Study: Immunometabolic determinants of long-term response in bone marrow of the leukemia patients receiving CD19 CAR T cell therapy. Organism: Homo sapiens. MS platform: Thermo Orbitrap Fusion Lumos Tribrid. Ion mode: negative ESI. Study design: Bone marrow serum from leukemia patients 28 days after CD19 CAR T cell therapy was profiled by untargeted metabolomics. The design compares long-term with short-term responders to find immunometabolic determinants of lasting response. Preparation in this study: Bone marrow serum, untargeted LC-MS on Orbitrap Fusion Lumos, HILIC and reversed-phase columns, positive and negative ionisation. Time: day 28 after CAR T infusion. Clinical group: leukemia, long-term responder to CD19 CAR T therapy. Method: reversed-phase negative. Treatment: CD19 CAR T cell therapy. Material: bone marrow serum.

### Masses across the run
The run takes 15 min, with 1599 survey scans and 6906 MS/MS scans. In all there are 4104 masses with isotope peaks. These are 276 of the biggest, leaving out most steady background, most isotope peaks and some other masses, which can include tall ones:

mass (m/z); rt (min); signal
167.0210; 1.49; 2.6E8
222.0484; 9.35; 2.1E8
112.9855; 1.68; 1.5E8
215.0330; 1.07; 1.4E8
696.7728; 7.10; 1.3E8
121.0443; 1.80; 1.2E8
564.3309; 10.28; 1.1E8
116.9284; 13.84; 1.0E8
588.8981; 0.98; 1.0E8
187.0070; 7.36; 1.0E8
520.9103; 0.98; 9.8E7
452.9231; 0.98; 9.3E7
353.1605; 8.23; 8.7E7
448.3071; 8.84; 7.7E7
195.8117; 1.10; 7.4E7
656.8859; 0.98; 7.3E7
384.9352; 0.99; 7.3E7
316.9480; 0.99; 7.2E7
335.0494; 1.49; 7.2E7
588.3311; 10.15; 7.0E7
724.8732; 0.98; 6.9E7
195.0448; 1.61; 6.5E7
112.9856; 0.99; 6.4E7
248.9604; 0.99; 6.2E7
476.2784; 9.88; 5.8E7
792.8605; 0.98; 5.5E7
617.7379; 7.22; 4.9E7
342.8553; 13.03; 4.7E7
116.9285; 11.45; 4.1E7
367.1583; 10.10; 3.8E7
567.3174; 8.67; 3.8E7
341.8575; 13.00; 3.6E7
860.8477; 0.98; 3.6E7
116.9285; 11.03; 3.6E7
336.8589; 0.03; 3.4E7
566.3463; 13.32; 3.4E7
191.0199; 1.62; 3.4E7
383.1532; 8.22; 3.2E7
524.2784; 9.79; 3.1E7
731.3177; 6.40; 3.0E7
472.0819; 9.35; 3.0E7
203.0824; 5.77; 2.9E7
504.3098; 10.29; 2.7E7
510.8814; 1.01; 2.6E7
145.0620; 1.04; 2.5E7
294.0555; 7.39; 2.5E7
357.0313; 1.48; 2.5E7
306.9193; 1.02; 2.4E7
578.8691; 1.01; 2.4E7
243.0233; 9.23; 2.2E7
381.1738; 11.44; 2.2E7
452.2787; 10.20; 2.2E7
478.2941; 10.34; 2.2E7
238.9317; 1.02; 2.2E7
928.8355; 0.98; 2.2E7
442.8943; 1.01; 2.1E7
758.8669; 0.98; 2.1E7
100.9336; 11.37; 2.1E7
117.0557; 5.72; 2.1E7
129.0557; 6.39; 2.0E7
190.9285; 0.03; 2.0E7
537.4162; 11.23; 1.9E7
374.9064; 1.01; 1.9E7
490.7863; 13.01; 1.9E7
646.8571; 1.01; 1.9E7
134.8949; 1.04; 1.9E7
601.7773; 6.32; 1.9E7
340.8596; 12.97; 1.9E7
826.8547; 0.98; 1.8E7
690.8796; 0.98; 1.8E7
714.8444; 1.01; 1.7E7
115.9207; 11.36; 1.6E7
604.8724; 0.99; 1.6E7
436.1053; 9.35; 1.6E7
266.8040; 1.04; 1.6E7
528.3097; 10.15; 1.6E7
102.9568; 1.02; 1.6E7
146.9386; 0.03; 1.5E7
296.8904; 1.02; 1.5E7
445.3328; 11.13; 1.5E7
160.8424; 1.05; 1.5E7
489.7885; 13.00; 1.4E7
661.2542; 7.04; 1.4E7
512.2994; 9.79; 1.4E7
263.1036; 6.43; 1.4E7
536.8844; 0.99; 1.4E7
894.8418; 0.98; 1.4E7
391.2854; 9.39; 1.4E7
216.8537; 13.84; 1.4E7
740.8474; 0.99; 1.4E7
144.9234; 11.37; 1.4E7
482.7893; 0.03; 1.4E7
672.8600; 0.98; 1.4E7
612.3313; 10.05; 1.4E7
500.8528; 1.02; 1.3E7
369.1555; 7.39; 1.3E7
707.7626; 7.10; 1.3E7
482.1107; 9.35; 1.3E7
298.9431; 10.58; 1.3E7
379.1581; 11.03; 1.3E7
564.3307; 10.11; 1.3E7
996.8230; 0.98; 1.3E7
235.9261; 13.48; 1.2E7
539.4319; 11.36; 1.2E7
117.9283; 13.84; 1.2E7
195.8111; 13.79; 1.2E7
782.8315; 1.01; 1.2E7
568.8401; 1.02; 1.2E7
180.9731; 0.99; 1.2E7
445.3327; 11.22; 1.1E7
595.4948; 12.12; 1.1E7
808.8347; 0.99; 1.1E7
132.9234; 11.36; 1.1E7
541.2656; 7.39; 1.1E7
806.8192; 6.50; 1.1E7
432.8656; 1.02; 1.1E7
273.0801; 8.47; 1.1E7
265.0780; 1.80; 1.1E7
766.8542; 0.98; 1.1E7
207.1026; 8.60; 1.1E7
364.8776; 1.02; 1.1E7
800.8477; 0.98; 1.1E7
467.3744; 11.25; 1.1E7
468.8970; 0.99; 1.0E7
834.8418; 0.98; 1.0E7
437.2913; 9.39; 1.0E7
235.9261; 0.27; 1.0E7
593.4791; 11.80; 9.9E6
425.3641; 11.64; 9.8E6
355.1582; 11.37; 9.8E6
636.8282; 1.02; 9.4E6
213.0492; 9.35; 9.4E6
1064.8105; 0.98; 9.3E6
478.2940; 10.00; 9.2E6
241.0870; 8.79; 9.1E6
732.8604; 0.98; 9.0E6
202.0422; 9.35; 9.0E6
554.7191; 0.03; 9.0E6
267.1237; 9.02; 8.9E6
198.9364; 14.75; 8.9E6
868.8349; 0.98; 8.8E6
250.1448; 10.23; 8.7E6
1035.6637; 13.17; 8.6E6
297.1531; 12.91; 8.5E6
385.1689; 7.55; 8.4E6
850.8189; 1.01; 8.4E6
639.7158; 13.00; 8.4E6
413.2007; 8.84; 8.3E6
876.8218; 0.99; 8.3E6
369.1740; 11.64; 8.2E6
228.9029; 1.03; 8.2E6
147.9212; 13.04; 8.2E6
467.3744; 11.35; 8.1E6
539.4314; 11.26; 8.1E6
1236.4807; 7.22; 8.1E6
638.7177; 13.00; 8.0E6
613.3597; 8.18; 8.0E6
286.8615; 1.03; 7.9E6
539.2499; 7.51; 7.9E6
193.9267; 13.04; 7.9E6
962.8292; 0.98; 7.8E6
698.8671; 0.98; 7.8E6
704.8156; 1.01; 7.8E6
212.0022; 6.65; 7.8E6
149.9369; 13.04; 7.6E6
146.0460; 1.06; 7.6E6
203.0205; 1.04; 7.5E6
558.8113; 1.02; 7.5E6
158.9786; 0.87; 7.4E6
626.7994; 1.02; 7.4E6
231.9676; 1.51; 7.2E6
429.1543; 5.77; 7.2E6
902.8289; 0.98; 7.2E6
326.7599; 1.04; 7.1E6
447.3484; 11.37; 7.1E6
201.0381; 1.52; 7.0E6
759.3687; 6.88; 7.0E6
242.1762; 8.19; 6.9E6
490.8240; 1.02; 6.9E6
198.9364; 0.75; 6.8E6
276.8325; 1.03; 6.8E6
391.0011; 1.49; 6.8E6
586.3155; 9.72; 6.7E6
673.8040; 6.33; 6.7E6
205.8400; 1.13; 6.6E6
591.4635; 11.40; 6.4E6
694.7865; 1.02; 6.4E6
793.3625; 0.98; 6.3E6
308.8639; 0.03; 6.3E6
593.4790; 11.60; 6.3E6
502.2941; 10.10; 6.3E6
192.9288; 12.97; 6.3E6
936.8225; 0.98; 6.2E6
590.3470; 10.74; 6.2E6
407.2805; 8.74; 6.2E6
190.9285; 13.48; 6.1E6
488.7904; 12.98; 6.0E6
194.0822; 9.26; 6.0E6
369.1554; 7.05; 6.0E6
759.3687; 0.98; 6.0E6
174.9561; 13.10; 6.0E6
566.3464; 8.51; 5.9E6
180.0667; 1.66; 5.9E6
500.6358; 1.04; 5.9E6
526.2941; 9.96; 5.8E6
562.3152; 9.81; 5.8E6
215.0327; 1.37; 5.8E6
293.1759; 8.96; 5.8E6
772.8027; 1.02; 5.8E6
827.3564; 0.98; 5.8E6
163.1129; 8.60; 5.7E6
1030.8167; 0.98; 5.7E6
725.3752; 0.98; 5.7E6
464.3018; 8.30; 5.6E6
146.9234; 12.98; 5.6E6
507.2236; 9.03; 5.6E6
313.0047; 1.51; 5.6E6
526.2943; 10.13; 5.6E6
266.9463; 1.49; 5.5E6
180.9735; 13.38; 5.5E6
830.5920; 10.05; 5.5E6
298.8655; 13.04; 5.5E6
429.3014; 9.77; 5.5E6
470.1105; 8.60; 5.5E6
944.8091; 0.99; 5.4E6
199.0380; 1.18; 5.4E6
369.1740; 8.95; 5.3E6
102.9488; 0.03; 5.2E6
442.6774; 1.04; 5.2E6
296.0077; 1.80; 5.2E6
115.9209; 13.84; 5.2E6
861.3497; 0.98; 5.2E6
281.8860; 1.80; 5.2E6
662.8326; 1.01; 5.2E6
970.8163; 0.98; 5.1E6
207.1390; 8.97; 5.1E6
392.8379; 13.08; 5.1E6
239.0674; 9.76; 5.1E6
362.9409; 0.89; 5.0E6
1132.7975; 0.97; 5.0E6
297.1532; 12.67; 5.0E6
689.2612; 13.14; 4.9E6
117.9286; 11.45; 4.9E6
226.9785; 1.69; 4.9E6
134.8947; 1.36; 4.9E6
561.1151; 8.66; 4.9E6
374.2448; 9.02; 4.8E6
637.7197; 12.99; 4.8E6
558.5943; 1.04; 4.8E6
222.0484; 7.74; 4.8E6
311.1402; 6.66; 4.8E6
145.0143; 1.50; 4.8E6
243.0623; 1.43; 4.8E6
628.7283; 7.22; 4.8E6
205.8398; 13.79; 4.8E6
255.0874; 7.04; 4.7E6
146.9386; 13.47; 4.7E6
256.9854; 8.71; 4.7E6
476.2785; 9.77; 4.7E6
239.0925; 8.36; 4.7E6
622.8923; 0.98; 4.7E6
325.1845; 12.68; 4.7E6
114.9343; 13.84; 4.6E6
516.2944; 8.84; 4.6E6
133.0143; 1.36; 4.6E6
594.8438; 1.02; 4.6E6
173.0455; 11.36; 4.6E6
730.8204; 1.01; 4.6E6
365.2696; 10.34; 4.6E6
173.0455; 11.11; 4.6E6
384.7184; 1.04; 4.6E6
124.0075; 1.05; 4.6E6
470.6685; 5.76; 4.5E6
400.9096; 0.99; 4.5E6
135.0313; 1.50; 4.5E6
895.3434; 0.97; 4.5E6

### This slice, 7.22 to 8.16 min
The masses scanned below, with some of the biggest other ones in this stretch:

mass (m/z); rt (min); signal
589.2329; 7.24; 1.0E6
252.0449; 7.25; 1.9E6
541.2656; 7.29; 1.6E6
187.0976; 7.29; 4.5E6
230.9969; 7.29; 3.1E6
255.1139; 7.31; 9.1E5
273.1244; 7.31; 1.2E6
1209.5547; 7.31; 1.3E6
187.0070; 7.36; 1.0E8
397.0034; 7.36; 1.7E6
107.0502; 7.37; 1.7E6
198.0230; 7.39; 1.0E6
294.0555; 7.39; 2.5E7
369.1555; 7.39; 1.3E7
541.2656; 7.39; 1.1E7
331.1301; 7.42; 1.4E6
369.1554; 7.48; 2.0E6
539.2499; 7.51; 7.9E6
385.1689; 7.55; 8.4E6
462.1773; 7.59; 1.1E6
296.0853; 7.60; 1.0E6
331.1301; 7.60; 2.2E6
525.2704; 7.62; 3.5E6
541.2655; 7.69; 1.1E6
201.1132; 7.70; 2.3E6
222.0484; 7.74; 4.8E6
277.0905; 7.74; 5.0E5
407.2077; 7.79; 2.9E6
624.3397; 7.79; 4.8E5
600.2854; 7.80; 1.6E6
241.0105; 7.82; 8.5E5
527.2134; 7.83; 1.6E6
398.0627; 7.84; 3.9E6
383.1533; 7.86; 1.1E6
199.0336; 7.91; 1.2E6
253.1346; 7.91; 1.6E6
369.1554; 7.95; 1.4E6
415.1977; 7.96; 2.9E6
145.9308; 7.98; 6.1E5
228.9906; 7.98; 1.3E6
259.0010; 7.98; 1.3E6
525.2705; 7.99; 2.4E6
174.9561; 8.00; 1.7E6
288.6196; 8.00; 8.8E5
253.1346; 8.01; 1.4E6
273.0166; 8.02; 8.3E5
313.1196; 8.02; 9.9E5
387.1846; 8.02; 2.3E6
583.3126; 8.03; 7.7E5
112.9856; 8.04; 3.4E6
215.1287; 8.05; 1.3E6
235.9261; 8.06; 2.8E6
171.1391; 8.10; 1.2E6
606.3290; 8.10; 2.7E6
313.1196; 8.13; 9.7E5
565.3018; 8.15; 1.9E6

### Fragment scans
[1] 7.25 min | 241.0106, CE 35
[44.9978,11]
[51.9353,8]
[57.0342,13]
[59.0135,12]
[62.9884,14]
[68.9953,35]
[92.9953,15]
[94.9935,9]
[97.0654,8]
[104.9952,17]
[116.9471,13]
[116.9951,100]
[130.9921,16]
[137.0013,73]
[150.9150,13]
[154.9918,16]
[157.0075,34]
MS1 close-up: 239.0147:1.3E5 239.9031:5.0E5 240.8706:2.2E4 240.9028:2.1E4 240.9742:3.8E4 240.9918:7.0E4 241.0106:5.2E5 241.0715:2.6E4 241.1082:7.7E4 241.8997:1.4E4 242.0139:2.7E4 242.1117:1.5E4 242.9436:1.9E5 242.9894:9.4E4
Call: The ion is C6H4F7O2-. Confidence 1.00.
Peak assignments:
44.9978: CHO2-
59.0135: C2H3O2-
62.9884: CFO2-
68.9953: CF3-
92.9953: C3F3-
104.9952: C4F3-
116.9951: C5F3-
137.0013: C5HF4-
154.9918: C5F5-
157.0075: C5H2F5-

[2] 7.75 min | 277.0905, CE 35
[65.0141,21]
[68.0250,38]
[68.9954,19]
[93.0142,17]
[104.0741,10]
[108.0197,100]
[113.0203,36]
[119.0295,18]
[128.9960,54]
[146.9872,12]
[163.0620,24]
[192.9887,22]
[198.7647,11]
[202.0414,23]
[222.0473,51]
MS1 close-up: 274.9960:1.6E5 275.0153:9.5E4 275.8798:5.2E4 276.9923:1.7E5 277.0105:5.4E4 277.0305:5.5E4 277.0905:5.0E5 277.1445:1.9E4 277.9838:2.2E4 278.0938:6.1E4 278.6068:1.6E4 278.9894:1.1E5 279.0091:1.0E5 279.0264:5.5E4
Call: Tentative composition C13H11F2N4O-. Confidence 0.81.
Peak assignments:
65.0141: C3HN2-
108.0197: C4H2N3O-
113.0203: C6H3F2-
119.0295: C8H4F-
163.0620: C7H7N4O-
202.0414: C10H5FN3O-
222.0473: C10H6F2N3O-

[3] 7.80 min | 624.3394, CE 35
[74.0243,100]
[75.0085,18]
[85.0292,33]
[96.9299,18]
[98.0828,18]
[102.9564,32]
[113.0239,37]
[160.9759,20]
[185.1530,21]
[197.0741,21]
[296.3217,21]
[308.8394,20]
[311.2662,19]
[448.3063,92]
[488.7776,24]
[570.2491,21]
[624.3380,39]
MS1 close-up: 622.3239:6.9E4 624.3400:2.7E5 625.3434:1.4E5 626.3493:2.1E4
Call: Likely formula C32H51NO11 ([M-H]-, ion C32H50NO11-).

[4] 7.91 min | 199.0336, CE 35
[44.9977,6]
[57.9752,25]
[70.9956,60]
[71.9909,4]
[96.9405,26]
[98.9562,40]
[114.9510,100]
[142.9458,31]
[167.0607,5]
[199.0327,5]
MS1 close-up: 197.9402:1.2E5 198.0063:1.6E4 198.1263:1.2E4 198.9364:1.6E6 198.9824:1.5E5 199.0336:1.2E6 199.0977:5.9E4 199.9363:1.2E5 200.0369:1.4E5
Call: Tentative composition C11H7N2S-. Much of the strong signal is not assigned to this ion. The spectrum may be mixed.

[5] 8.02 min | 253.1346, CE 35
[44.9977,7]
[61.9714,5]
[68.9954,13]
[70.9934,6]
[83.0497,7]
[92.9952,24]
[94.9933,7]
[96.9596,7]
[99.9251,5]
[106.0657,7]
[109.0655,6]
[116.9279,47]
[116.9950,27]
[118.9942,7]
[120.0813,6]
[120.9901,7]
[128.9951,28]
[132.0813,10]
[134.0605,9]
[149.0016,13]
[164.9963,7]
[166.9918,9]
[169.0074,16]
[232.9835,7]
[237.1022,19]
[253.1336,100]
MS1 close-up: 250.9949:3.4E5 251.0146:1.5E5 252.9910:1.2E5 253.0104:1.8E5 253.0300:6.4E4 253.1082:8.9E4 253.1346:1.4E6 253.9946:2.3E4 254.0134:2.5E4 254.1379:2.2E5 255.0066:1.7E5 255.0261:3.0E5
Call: The ion is C16H17N2O-. A better scan would help confirm this. Much of the strong signal is not assigned to this ion.

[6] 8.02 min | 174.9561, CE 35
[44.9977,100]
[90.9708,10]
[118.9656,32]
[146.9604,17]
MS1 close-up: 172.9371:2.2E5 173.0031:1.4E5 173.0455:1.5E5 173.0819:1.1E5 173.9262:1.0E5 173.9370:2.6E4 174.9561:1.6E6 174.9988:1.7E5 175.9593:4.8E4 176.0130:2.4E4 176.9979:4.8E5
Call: Reads as inorganic or metal-containing ion. Confidence 0.80.

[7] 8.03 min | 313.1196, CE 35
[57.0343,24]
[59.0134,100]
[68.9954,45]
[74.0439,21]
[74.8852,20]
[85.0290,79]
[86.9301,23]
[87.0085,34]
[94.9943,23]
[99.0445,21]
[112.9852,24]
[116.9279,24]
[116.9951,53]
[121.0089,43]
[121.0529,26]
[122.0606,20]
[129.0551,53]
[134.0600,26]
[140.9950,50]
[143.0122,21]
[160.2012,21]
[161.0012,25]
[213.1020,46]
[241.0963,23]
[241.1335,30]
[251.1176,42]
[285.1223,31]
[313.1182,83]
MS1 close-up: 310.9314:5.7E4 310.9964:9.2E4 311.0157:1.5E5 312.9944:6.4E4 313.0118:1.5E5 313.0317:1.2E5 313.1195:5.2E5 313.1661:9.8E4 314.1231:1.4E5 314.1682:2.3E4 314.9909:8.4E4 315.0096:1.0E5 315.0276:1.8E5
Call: Likely formula C17H18N2O4 ([M-H]-, ion C17H17N2O4-). A better scan would help confirm this. Confidence 0.88.
Candidates for C17H18N2O4 [M-H]-, with the chance of each:
22% C=CC1=C(C)C(=O)NC1=Cc1[nH]c(C=O)c(CCC(=O)O)c1C
15% C=CC1=C(C)C(=Cc2[nH]c(C=O)c(CCC(=O)O)c2C)NC1=O
63% something else
Peak assignments:
57.0343: C3H5O-
59.0134: C2H3O2-
85.0290: C4H5O2-
87.0085: C3H3O3-
99.0445: C5H7O2-
121.0529: C7H7NO-•
122.0606: C7H8NO-
129.0551: C6H9O3-
134.0600: C8H8NO-
213.1020: C13H13N2O-
241.0963: C14H13N2O2-
241.1335: C15H17N2O-
251.1176: C16H15N2O-
285.1223: C16H17N2O3-
313.1182: C17H17N2O4- (precursor)

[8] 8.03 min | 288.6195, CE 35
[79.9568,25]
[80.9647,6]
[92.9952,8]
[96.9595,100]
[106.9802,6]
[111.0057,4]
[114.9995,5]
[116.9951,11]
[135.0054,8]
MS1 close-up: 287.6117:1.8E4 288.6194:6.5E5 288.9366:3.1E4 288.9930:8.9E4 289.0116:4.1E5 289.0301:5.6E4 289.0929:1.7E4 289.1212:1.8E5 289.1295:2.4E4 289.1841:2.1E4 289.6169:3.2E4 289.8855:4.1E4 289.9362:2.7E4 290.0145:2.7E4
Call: Reads as inorganic or metal-containing ion. Confidence 0.80. The spectrum may be mixed.

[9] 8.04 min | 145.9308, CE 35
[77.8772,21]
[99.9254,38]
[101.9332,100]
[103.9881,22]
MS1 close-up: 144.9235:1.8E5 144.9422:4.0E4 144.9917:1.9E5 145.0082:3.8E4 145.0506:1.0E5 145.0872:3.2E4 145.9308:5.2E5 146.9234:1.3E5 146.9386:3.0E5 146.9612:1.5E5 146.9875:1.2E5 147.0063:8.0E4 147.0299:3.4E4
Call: Reads as inorganic or metal-containing ion. Confidence 0.65.

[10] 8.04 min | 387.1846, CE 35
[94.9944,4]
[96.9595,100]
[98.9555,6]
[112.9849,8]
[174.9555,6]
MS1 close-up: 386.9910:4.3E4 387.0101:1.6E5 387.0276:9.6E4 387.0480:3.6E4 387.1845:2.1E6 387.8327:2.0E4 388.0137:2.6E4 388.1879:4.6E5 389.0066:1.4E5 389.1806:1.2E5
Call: Candidate ion formulas, none certain: C19H31O6S- 0.23.

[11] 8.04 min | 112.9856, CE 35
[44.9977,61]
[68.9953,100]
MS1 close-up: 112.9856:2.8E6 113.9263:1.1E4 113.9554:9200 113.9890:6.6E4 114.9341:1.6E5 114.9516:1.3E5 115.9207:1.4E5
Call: Likely Trifluoroacetic acid, O=C(O)C(F)(F)F (C2HF3O2, [M-H]-). Confidence 0.81.
Candidates for C2HF3O2 [M-H]-, with the chance of each:
81% Trifluoroacetic acid, O=C(O)C(F)(F)F
19% something else
Peak assignments:
68.9953: CF3-

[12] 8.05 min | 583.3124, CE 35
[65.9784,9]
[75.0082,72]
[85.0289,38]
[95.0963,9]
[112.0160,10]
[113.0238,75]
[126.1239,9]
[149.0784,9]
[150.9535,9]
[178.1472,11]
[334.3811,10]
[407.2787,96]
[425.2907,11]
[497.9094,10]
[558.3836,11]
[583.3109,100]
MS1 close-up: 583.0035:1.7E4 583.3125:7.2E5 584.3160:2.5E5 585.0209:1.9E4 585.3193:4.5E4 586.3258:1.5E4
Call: [M-H]- of C30H48O11; a weak lead is CC(CCC(=O)O)C1CCC2C3C(OC4OC(C(=O)O)C(O)C(O)C4O)C(O)C4CC(O)CCC4(C)C3CCC12C or something close to it. Confidence 0.50.
Candidates for C30H48O11 [M-H]-, with the chance of each:
14% CC(CCC(=O)O)C1CCC2C3C(OC4OC(C(=O)O)C(O)C(O)C4O)C(O)C4CC(O)CCC4(C)C3CCC12C
5% Cholic acid glucuronide, CC(CCC(=O)O)C1CCC2C3C(O)CC4CC(OC5OC(C(=O)O)C(O)C(O)C5O)CCC4(C)C3CC(O)C12C
4% hyocholate 6-O-(beta-glucuronate), CC(CCC(=O)O)C1CCC2C3C(O)C(OC4OC(C(=O)O)C(O)C(O)C4O)C4CC(O)CCC4(C)C3CCC12C
4% hyocholoyl-24-O-(beta-glucuronate), CC(CCC(=O)OC1OC(C(=O)O)C(O)C(O)C1O)C1CCC2C3C(O)C(O)C4CC(O)CCC4(C)C3CCC12C
73% something else
Peak assignments:
75.0082: C2H3O3-
85.0289: C4H5O2-
112.0160: C5H4O3-•
113.0238: C5H5O3-
407.2787: C24H39O5-
583.3109: C30H47O11- (precursor)

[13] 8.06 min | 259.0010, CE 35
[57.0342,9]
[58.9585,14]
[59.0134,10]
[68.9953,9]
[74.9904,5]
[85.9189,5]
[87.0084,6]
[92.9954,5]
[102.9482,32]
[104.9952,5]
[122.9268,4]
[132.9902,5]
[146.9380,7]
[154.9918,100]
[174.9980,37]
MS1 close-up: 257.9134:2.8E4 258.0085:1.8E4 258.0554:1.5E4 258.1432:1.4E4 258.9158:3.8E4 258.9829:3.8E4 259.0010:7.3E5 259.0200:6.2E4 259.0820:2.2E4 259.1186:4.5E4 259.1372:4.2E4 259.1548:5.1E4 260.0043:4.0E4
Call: Not annotated.

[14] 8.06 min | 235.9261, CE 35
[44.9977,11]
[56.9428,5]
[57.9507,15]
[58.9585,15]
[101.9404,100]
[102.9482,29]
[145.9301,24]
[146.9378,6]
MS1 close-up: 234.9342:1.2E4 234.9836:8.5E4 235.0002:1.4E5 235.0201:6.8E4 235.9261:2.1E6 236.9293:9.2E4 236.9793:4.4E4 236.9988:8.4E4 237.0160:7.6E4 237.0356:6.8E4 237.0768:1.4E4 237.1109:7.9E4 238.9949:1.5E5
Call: Reads as inorganic or metal-containing ion. Confidence 0.80.

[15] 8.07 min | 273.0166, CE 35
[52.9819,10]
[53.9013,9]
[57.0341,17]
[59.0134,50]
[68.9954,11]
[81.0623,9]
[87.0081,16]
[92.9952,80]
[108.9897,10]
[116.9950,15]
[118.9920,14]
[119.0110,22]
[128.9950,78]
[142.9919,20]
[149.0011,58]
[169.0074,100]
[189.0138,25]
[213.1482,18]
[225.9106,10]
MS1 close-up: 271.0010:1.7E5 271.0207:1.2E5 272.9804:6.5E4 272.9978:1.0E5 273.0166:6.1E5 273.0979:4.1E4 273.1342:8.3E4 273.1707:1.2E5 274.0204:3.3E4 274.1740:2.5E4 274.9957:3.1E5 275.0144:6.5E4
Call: Not annotated.

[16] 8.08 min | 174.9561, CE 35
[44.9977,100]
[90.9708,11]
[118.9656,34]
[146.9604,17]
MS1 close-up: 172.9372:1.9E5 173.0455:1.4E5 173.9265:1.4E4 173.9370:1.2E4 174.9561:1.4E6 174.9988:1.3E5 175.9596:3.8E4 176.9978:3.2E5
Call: Reads as inorganic or metal-containing ion. Confidence 0.80.

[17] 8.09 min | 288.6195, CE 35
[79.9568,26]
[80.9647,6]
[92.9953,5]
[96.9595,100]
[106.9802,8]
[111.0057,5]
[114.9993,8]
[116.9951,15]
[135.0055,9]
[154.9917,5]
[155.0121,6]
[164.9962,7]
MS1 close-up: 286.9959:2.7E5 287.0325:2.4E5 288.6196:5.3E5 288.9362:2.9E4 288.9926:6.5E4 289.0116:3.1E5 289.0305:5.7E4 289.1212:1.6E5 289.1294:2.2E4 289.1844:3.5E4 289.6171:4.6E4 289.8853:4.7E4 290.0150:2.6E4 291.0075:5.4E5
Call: Reads as inorganic or metal-containing ion. A better scan would help confirm this. Confidence 0.78. The spectrum may be mixed.

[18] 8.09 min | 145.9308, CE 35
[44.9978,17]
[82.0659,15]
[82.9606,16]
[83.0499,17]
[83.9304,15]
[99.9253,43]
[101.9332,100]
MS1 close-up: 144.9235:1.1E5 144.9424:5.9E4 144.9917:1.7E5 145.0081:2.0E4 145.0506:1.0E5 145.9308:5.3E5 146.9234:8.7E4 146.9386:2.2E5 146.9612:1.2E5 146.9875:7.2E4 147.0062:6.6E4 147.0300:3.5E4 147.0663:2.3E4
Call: Reads as inorganic or metal-containing ion. Confidence 0.80.

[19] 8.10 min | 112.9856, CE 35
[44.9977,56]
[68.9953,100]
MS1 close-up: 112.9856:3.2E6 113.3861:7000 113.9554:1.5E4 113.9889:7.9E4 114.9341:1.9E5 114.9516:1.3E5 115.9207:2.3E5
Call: Likely Trifluoroacetic acid, O=C(O)C(F)(F)F (C2HF3O2, [M-H]-). Confidence 0.81. Class: Carboxylic acids and derivatives.
Candidates for C2HF3O2 [M-H]-, with the chance of each:
81% Trifluoroacetic acid, O=C(O)C(F)(F)F
19% something else
Peak assignments:
68.9953: CF3-

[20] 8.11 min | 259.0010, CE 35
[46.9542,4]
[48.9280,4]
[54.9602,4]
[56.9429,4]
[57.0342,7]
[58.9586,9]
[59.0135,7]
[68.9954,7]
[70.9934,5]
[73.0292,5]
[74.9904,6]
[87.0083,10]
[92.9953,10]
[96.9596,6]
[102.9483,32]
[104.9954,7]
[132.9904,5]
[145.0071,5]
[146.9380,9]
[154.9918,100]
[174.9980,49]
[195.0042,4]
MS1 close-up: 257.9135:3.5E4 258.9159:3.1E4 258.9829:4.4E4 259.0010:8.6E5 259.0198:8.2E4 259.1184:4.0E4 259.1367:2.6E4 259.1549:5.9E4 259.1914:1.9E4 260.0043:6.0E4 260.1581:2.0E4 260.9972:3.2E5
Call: Unassigned.

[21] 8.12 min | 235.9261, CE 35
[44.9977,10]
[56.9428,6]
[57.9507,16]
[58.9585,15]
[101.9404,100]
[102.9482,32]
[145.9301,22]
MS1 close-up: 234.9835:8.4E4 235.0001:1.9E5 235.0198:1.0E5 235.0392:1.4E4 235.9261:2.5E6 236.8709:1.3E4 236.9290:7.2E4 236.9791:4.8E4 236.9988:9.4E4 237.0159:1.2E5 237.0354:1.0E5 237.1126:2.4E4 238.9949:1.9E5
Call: Reads as inorganic or metal-containing ion. Confidence 0.80.

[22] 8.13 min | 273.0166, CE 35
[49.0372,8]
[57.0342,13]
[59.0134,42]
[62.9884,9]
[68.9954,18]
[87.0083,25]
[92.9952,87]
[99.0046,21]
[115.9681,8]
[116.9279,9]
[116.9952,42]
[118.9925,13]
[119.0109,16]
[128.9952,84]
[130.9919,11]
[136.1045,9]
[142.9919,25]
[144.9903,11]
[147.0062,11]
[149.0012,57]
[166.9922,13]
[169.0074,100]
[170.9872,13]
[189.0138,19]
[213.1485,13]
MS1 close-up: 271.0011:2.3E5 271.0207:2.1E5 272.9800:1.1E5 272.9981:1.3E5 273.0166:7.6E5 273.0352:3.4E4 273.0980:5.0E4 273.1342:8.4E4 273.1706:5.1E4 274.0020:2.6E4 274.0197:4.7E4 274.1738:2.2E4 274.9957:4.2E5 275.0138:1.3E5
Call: No annotation.

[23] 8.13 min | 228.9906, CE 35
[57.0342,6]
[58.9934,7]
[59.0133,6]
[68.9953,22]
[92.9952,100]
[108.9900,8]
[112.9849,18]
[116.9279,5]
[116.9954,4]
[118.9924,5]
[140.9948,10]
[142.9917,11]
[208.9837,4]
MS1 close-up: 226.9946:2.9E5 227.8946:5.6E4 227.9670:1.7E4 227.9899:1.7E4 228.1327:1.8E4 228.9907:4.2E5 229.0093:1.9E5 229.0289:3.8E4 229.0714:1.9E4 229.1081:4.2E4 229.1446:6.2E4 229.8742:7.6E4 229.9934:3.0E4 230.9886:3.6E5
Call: Not annotated.

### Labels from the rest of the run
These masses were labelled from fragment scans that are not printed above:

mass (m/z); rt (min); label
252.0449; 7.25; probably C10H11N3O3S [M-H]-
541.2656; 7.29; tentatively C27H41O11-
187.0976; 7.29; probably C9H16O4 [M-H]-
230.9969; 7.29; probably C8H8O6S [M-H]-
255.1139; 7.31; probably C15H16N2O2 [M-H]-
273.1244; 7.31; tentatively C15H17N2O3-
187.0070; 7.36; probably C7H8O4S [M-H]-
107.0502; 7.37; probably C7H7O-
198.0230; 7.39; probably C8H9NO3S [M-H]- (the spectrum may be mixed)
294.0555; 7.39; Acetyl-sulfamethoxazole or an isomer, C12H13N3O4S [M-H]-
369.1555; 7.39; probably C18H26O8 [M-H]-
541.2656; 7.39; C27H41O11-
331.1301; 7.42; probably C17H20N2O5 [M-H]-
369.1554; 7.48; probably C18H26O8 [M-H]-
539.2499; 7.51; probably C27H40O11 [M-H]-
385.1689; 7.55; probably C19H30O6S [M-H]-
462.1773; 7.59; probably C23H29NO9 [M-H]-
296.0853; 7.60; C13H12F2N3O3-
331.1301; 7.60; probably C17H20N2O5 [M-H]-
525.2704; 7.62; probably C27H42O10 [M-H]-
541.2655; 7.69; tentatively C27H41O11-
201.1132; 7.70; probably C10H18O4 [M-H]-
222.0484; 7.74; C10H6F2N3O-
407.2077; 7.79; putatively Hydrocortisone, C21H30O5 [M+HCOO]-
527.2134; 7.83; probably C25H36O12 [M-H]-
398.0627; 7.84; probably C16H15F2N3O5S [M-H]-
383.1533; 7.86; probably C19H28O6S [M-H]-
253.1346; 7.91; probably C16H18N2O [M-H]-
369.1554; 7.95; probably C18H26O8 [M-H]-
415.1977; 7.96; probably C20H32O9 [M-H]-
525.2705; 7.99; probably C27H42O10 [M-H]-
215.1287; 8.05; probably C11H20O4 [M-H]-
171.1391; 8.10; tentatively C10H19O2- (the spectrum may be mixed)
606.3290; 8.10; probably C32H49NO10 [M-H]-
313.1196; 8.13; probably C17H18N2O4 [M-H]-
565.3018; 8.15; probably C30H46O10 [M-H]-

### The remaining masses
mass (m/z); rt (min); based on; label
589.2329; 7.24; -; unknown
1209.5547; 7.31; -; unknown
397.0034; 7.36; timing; probably [2M+Na-2H]- of the molecule that gives 187.0070 (C7H8O4S)
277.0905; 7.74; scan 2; tentatively C13H11F2N4O-
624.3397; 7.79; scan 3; probably C32H51NO11 [M-H]-
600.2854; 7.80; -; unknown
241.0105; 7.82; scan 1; C6H4F7O2-
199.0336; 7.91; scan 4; tentatively C11H7N2S- (the spectrum may be mixed)
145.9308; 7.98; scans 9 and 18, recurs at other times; probably an inorganic or metal-containing ion (perhaps background, or a peak's tail)
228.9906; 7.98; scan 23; unknown
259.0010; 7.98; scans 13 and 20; unknown
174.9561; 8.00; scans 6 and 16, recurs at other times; probably an inorganic or metal-containing ion (perhaps background, or a peak's tail)
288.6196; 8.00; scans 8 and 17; probably an inorganic or metal-containing ion
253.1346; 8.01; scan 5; probably C16H17N2O- (the spectrum may be mixed)
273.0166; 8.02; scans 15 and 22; unknown
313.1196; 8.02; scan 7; probably C17H18N2O4 [M-H]-
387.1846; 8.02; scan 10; unknown
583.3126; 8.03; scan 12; tentatively CC(CCC(=O)O)C1CCC2C3C(OC4OC(C(=O)O)C(O)C(O)C4O)C(O)C4CC(O)CCC4(C)C3CCC12C or an isomer, C30H48O11 [M-H]-
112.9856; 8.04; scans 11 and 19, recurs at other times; likely Trifluoroacetic acid, C2HF3O2 [M-H]-, usually a lab contaminant (perhaps background, or a peak's tail)
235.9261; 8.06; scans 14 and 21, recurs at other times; probably an inorganic or metal-containing ion (perhaps background, or a peak's tail)

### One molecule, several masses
- At 7.36 min, 2 masses probably come from one molecule, C7H8O4S: 187.0070 [M-H]- and 397.0034 [2M+Na-2H]-.